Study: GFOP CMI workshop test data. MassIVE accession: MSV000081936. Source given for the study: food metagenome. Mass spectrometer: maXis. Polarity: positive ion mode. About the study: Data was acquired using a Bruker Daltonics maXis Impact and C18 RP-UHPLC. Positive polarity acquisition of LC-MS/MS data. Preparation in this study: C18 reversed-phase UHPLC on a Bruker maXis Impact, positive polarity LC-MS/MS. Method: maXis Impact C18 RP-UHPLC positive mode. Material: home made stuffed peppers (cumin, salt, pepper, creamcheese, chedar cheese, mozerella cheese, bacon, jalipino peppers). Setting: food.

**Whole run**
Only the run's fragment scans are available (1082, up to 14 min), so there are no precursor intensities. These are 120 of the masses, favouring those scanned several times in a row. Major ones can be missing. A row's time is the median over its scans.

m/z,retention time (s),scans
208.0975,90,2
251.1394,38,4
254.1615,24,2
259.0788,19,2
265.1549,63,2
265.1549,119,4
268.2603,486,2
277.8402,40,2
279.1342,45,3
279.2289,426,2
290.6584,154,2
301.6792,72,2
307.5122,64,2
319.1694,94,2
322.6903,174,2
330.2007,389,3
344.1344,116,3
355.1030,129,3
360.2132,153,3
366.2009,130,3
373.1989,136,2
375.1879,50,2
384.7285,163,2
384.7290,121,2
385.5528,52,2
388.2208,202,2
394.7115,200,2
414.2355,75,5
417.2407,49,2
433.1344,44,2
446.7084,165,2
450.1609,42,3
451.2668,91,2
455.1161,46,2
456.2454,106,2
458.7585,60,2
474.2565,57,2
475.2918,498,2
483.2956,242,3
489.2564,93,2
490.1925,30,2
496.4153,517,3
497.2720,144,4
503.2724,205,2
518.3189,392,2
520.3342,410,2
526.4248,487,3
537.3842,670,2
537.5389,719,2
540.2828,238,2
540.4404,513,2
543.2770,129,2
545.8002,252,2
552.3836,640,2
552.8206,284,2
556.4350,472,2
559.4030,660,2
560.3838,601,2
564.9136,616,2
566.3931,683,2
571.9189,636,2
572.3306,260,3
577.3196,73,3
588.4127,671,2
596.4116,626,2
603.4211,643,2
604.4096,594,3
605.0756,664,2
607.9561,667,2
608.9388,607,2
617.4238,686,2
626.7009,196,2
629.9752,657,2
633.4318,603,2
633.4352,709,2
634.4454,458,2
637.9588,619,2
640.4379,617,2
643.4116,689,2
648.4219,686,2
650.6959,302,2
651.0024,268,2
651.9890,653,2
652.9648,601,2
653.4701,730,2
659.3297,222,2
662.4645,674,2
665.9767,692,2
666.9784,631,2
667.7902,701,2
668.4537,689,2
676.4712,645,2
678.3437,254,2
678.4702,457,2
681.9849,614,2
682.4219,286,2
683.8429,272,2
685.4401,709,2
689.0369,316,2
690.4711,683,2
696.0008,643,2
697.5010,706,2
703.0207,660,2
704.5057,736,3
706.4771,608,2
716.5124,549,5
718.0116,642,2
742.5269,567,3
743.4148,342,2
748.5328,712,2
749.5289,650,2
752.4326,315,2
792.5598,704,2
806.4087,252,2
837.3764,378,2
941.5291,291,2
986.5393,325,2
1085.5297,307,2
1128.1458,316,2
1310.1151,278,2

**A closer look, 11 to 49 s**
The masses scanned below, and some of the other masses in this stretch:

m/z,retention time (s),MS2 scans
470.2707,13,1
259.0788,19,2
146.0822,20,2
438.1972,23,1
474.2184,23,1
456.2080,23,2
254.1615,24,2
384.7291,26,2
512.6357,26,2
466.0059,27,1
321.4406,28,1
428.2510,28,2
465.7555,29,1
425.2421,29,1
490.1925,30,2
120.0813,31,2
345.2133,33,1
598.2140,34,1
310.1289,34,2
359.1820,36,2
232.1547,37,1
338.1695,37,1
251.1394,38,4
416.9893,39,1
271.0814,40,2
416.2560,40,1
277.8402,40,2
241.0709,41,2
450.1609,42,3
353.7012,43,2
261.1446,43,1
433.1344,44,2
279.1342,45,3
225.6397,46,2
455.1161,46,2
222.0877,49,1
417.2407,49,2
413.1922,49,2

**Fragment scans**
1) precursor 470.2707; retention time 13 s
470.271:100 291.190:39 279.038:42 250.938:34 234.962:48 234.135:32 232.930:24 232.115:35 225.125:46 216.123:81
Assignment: Not annotated.

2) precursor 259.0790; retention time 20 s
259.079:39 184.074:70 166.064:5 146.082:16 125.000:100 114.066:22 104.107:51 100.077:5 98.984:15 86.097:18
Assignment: Not annotated.

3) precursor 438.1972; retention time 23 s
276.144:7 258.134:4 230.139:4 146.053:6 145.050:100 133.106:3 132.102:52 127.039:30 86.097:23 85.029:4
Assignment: The ion is C18H32NO11+. (p = 0.97).
Peak assignments: 86.097 C5H12N+ | 127.039 C6H7O3+ | 132.102 C6H14NO2+ | 145.050 C6H9O4+ | 230.139 C11H20NO4+ | 258.134 C12H20NO5+ | 276.144 C12H22NO6+

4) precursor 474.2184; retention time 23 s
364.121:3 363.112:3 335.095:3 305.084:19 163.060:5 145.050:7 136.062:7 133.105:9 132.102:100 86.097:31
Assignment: The ion is C18H36NO13+. Another ion of the same compound would help confirm this. (p = 0.90).
Peak assignments: 86.097 C5H12N+ | 132.102 C6H14NO2+ | 136.062 C4H10NO4+ | 145.050 C6H9O4+ | 163.060 C6H11O5+

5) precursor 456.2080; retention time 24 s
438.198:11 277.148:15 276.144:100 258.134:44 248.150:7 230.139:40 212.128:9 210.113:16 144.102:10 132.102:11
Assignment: Ion C18H34NO12+, likely [M+H]+ of C18H33NO12; structure open. (p = 0.98).
Peak assignments: 132.102 C6H14NO2+ | 144.102 C7H14NO2+ | 210.113 C11H16NO3+ | 212.128 C11H18NO3+ | 230.139 C11H20NO4+ | 248.150 C11H22NO5+ | 258.134 C12H20NO5+ | 276.144 C12H22NO6+ | 438.198 C18H32NO11+ (H2O lost)
Candidates for C18H33NO12 [M+H]+, with the chance of each: 0.23 CC(C)CC(NCC1(O)OCC(O)C(OC2OC(CO)C(O)C(O)C2O)C1O)C(=O)O | 0.13 CC(C)CC(NCC1(O)OC(CO)C(OC2OC(CO)C(O)C(O)C2O)C1O)C(=O)O | 0.64 not listed

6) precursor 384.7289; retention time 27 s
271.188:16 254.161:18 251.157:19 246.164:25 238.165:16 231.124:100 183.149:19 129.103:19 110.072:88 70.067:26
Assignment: Small ions: 70.067 C4H8N+. Often a marker: 70.067 (proline immonium); isomers are possible.

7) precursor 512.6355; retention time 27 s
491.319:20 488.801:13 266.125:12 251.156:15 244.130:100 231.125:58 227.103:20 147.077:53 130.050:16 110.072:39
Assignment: Small ions: 130.050 C5H8NO3+.

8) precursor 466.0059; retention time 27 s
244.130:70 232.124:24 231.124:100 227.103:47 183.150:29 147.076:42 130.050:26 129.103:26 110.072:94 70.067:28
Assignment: Small ions: 130.050 C5H8NO3+, 70.067 C4H8N+. Often a marker: 70.067 (proline immonium); isomers are possible.

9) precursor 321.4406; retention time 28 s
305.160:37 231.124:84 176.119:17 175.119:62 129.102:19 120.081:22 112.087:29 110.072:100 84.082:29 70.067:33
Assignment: Small ions: 84.082 C5H10N+. Often a marker: 84.082 (lysine or pipecolate immonium); isomers are possible.

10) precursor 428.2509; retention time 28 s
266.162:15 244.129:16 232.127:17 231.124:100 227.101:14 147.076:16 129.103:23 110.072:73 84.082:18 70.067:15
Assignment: Small ions: 84.082 C5H10N+, 70.067 C4H8N+. Often a marker: 84.082 (lysine or pipecolate immonium), 70.067 (proline immonium); isomers are possible.

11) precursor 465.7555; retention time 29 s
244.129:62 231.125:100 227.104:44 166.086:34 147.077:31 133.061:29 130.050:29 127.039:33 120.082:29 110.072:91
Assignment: Small ions: 120.082 C8H10N+. Often a marker: 120.082 (phenylalanine immonium); isomers are possible.

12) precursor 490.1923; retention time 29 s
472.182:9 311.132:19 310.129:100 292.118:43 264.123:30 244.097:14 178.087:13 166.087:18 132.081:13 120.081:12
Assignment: Ion C21H32NO12+, likely [M+H]+ of C21H31NO12; structure open. (p = 0.99). Class: Carboxylic acids and derivatives.
Peak assignments: 120.081 C8H10N+ | 132.081 C9H10N+ | 166.087 C9H12NO2+ | 178.087 C10H12NO2+ | 244.097 C14H14NO3+ | 264.123 C14H18NO4+ | 292.118 C15H18NO5+ | 310.129 C15H20NO6+ | 472.182 C21H30NO11+ (H2O lost)
Candidates for C21H31NO12 [M+H]+, with the chance of each: 0.24 O=C(O)C(Cc1ccccc1)NCC1(O)OCC(O)C(OC2OC(CO)C(O)C(O)C2O)C1O | 0.06 O=C(O)C(Cc1ccccc1)NCC1(O)OC(CO)C(OC2OC(CO)C(O)C(O)C2O)C1O (in silico) | 0.70 not listed

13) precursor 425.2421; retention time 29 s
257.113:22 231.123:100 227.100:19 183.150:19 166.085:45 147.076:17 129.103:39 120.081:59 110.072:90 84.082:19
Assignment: Small ions: 120.081 C8H10N+, 84.082 C5H10N+. Often a marker: 120.081 (phenylalanine immonium), 84.082 (lysine or pipecolate immonium); isomers are possible.

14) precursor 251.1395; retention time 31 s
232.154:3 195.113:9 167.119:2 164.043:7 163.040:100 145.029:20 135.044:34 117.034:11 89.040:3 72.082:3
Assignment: Likely Caffeoyl putrescin, NCCCCNC(=O)C=Cc1ccc(O)c(O)c1 (C13H18N2O3, [M+H]+). (p = 0.88). Class: Cinnamic acids and derivatives.
Peak assignments: 117.034 C8H5O+ | 135.044 C8H7O2+ | 163.040 C9H7O3+ caffeoyl acylium | 195.113 C10H15N2O2+ (C3H4O lost)
Candidates for C13H18N2O3 [M+H]+, with the chance of each: 0.88 Caffeoyl putrescin, NCCCCNC(=O)C=Cc1ccc(O)c(O)c1 | 0.12 not listed

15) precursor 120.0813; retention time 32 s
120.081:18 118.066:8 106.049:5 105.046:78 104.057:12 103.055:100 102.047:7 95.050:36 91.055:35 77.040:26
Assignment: The ion is C8H10N+. (p = 1.00).
Peak assignments: 77.040 C6H5+ (C2H5N lost) | 91.055 C7H7+ (CH3N lost) | 103.055 C8H7+ (NH3 lost) | 120.081 C8H10N+ precursor

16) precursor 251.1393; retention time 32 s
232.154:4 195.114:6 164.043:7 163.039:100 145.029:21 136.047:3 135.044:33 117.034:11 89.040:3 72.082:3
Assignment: Likely Caffeoyl putrescin, NCCCCNC(=O)C=Cc1ccc(O)c(O)c1 (C13H18N2O3, [M+H]+). (p = 0.88). Class: Cinnamic acids and derivatives.
Peak assignments: 117.034 C8H5O+ | 135.044 C8H7O2+ | 163.039 C9H7O3+ caffeoyl acylium | 195.114 C10H15N2O2+ (C3H4O lost)
Candidates for C13H18N2O3 [M+H]+, with the chance of each: 0.88 Caffeoyl putrescin, NCCCCNC(=O)C=Cc1ccc(O)c(O)c1 | 0.12 not listed

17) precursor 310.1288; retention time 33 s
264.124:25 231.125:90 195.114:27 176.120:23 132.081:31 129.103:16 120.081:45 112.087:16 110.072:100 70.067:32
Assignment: The ion is C15H20NO6+. (p = 0.95). Class: Carboxylic acids and derivatives. This scan alone may not settle the call.
Peak assignments: 70.067 C4H8N+ | 120.081 C8H10N+ | 132.081 C9H10N+ | 264.124 C14H18NO4+ (CH2O2 lost)
Candidates for C15H21NO7 [M+H-H2O]+, with the chance of each: 0.25 O=CC(NC(Cc1ccccc1)C(=O)O)C(O)C(O)C(O)CO | 0.75 not listed

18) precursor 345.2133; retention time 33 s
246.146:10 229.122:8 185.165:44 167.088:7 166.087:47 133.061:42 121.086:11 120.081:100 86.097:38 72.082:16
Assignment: Ion C15H29N4O5+, likely [M+H]+ of C15H28N4O5; structure open. (p = 0.98). Class: Polypeptides.
Peak assignments: 72.082 C4H10N+ | 86.097 C5H12N+ | 120.081 C8H10N+ | 133.061 C4H9N2O3+ | 166.087 C9H12NO2+ | 185.165 C10H21N2O+ | 246.146 C10H20N3O4+ (C5H9NO lost)
Candidates for C15H28N4O5 [M+H]+, with the chance of each: 0.07 Val-Leu-Asn, CC(C)CC(NC(=O)C(N)C(C)C)C(=O)NC(CC(N)=O)C(=O)O | 0.04 Val-Ile-Asn, CCC(C)C(NC(=O)C(N)C(C)C)C(=O)NC(CC(N)=O)C(=O)O | 0.89 not listed

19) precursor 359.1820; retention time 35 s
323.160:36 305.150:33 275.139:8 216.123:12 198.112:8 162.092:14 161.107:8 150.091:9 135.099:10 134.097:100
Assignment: Ion C16H27N2O7+, likely [M+H]+ of C16H26N2O7; structure open. (p = 0.83).
Peak assignments: 134.097 C9H12N+ | 150.091 C9H12NO+ | 161.107 C10H13N2+ | 162.092 C10H12NO+ | 198.112 C10H16NO3+ | 216.123 C10H18NO4+ | 275.139 C15H19N2O3+ | 305.150 C16H21N2O4+ (3 H2O lost) | 323.160 C16H23N2O5+ (2 H2O lost)
Candidates for C16H26N2O7 [M+H]+, with the chance of each: 0.15 O=Cc1ccc(CO)n1CCCCNCC(=O)C(O)C(O)C(O)CO (in silico) | 0.85 not listed

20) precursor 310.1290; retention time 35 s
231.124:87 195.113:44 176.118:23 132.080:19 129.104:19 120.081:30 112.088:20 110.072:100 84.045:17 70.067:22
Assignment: The ion is C15H20NO6+. This scan alone may not settle the call.

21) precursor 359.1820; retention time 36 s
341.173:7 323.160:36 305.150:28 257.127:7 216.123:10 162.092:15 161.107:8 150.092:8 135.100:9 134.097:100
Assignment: Ion C16H27N2O7+, likely [M+H]+ of C16H26N2O7; structure open. (p = 0.83).
Peak assignments: 134.097 C9H12N+ | 150.092 C9H12NO+ | 161.107 C10H13N2+ | 162.092 C10H12NO+ | 216.123 C10H18NO4+ | 305.150 C16H21N2O4+ (3 H2O lost) | 323.160 C16H23N2O5+ (2 H2O lost) | 341.173 C16H25N2O6+ (H2O lost)
Candidates for C16H26N2O7 [M+H]+, with the chance of each: 0.15 O=Cc1ccc(CO)n1CCCCNCC(=O)C(O)C(O)C(O)CO (in silico) | 0.85 not listed

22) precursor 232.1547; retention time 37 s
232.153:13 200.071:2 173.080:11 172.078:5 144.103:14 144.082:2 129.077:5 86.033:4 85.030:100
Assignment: acylcarnitine; CAR 4:0; C11H21NO4; [M+H]+. Branching and the place of the chain on the backbone are not determined.
Peak assignments: 85.030 C4H5O2+ | 144.103 C7H14NO2+ (C4H8O2 lost) | 173.080 C8H13O4+ (C3H9N lost) | 232.153 C11H22NO4+ precursor

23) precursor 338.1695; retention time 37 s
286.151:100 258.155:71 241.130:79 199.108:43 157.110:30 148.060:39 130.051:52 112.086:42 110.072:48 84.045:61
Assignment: Small ions: 84.045 C4H6NO+. Often a marker: 84.045 (glutamate or glutamine fragment); isomers are possible.

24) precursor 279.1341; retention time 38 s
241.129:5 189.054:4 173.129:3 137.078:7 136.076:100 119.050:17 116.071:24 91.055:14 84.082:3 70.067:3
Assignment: C14H18N2O4, [M+H]+: tyrosyl-proline or an isomer (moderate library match). NC(Cc1ccc(O)cc1)C(=O)N1CCCC1C(=O)O. Belongs to Organic acids and derivatives / Carboxylic acids and derivatives.
Peak assignments: 70.067 C4H8N+ | 91.055 C7H7+ | 116.071 C5H10NO2+ | 119.050 C8H7O+ | 136.076 C8H10NO+

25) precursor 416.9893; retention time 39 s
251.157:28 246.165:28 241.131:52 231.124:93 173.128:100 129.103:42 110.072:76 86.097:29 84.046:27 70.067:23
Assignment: Small ions: 86.097 C5H12N+, 84.046 C4H6NO+. Often a marker: 86.097 (leucine or isoleucine immonium), 84.046 (glutamate or glutamine fragment); isomers are possible.

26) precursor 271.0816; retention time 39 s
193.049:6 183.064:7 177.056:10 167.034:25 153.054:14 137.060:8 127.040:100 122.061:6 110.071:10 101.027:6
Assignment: Tentative formulas, best first: C13H11N4O3+, score 0.09.

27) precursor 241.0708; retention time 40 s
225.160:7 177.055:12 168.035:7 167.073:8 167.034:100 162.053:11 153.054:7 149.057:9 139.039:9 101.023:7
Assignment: Ion C11H13O6+, likely [M+H]+ of C11H12O6; structure open. (p = 0.93).
Peak assignments: 101.023 C4H5O3+ | 139.039 C7H7O3+ | 153.054 C8H9O3+ (C3H4O3 lost) | 167.034 C8H7O4+ (C3H6O2 lost) | 177.055 C10H9O3+ (CH2O2 + H2O lost)

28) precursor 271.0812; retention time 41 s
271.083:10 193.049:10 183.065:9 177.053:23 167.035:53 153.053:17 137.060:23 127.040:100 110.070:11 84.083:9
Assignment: No confident match or formula.

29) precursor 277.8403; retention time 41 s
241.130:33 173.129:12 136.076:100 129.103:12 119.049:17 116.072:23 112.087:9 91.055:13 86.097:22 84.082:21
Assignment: Not annotated.

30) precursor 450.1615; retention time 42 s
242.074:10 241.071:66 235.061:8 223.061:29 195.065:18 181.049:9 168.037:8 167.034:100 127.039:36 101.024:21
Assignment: Ion C18H28NO12+, likely [M+NH4]+ of C18H24O12; structure open. This scan alone may not settle the call. (p = 0.86).
Peak assignments: 101.024 C4H5O3+ | 127.039 C6H7O3+ | 167.034 C8H7O4+ | 181.049 C9H9O4+ | 195.065 C10H11O4+ | 223.061 C11H11O5+ | 235.061 C12H11O5+ | 241.071 C11H13O6+

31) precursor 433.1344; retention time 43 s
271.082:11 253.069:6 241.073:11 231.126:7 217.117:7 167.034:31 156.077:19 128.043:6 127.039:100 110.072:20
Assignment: Comes out with scan 30, and together they fit one molecule, C18H24O12, as [M+NH4]+ there and [M+H]+ here. So this ion is probably C18H25O12+.
Peak assignments: 127.039 C6H7O3+ | 167.034 C8H7O4+ | 241.073 C11H13O6+ | 253.069 C12H13O6+ | 271.082 C12H15O7+

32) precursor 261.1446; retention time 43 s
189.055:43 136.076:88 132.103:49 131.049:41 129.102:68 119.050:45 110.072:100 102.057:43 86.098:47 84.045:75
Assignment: Ion C11H21N2O5+, likely [M+H]+ of C11H20N2O5; structure open. (p = 0.95). Class: Carboxylic acids and derivatives.
Peak assignments: 84.045 C4H6NO+ | 86.098 C5H12N+ | 102.057 C4H8NO2+ | 119.050 C8H7O+ | 129.102 C6H13N2O+ | 131.049 C9H7O+ | 132.103 C6H14NO2+ | 136.076 C8H10NO+

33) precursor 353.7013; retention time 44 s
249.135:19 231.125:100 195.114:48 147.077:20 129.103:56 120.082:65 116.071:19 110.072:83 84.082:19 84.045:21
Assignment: Small ions: 120.082 C8H10N+, 116.071 C5H10NO2+, 84.082 C5H10N+, 84.045 C4H6NO+. Often a marker: 120.082 (phenylalanine immonium), 84.082 (lysine or pipecolate immonium), 84.045 (glutamate or glutamine fragment); isomers are possible.

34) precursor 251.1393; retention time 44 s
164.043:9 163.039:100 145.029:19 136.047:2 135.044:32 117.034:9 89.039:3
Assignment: Likely Caffeoyl putrescin, NCCCCNC(=O)C=Cc1ccc(O)c(O)c1 (C13H18N2O3, [M+H]+). (p = 0.88). Class: Cinnamic acids and derivatives.
Peak assignments: 117.034 C8H5O+ | 135.044 C8H7O2+ | 163.039 C9H7O3+ caffeoyl acylium
Candidates for C13H18N2O3 [M+H]+, with the chance of each: 0.88 Caffeoyl putrescin, NCCCCNC(=O)C=Cc1ccc(O)c(O)c1 | 0.12 not listed

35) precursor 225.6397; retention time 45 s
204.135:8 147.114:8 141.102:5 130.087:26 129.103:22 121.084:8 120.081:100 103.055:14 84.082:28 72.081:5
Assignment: No annotation.

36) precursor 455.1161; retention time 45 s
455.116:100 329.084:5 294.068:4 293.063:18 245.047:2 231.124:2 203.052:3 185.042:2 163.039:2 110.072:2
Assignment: Comes out with scan 30, and the two masses fit one molecule, C18H24O12, as [M+NH4]+ there and [M+Na]+ here. So this ion is probably C18H24NaO12+.
Peak assignments: 163.039 C9H7O3+ | 185.042 C6H10NaO5+ | 203.052 C6H12NaO6+ | 231.124 C11H19O5+ | 293.063 C12H14NaO7+ | 329.084 C12H18NaO9+ | 455.116 C18H24NaO12+ precursor

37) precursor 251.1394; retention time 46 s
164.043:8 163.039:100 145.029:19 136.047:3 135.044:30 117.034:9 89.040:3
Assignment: Likely Caffeoyl putrescin, NCCCCNC(=O)C=Cc1ccc(O)c(O)c1 (C13H18N2O3, [M+H]+). (p = 0.88). Class: Cinnamic acids and derivatives.
Peak assignments: 117.034 C8H5O+ | 135.044 C8H7O2+ | 163.039 C9H7O3+ caffeoyl acylium
Candidates for C13H18N2O3 [M+H]+, with the chance of each: 0.88 Caffeoyl putrescin, NCCCCNC(=O)C=Cc1ccc(O)c(O)c1 | 0.12 not listed

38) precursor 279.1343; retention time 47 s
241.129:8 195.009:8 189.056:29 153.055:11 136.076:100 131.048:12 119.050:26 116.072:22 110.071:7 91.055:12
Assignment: Ion C14H19N2O4+, likely [M+H]+ of C14H18N2O4; structure open. (p = 0.81). Class: Carboxylic acids and derivatives.
Peak assignments: 91.055 C7H7+ | 116.072 C5H10NO2+ | 119.050 C8H7O+ | 131.048 C9H7O+ | 136.076 C8H10NO+ | 153.055 C8H9O3+ | 189.056 C11H9O3+ (C3H10N2O lost)
Candidates for C14H18N2O4 [M+H]+, with the chance of each: 0.14 tyrosyl-proline, NC(Cc1ccc(O)cc1)C(=O)N1CCCC1C(=O)O | 0.86 not listed

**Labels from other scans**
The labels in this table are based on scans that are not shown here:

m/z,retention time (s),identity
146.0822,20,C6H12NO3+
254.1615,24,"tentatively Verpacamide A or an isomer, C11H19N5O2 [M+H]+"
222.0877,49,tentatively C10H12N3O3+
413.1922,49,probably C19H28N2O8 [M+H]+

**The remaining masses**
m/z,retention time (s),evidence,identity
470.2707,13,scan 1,unknown
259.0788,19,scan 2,unknown
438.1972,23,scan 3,C18H32NO11+
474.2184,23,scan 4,probably C18H36NO13+
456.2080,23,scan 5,probably C18H33NO12 [M+H]+
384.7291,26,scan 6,unknown
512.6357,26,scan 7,unknown
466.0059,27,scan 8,unknown
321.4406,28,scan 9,unknown
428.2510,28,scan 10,unknown
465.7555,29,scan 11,unknown
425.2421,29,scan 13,unknown
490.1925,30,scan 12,probably C21H31NO12 [M+H]+
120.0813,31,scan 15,C8H10N+
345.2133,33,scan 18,probably C15H28N4O5 [M+H]+
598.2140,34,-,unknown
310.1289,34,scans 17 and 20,probably C15H20NO6+
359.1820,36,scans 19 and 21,probably C16H26N2O7 [M+H]+
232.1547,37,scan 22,"CAR 4:0, C11H21NO4 [M+H]+"
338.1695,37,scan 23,unknown
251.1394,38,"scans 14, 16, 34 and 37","likely Caffeoyl putrescin, C13H18N2O3 [M+H]+"
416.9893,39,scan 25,unknown
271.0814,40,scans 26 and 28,unknown
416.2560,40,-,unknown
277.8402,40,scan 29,unknown
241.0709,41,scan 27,probably C11H12O6 [M+H]+
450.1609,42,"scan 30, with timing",probably [M+NH4]+ of the molecule that gives 433.1344 (C18H24O12)
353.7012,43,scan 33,unknown
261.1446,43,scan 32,probably C11H20N2O5 [M+H]+
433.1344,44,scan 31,probably C18H24O12 [M+H]+
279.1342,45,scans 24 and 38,"tentatively tyrosyl-proline or an isomer, C14H18N2O4 [M+H]+"
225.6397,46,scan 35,unknown
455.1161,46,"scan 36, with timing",probably [M+Na]+ of the molecule that gives 433.1344 (C18H24O12)
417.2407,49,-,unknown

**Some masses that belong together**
- At 44 s, 3 masses probably come from one molecule, C18H24O12: 433.1344 [M+H]+, 455.1161 [M+Na]+ and 450.1609 [M+NH4]+.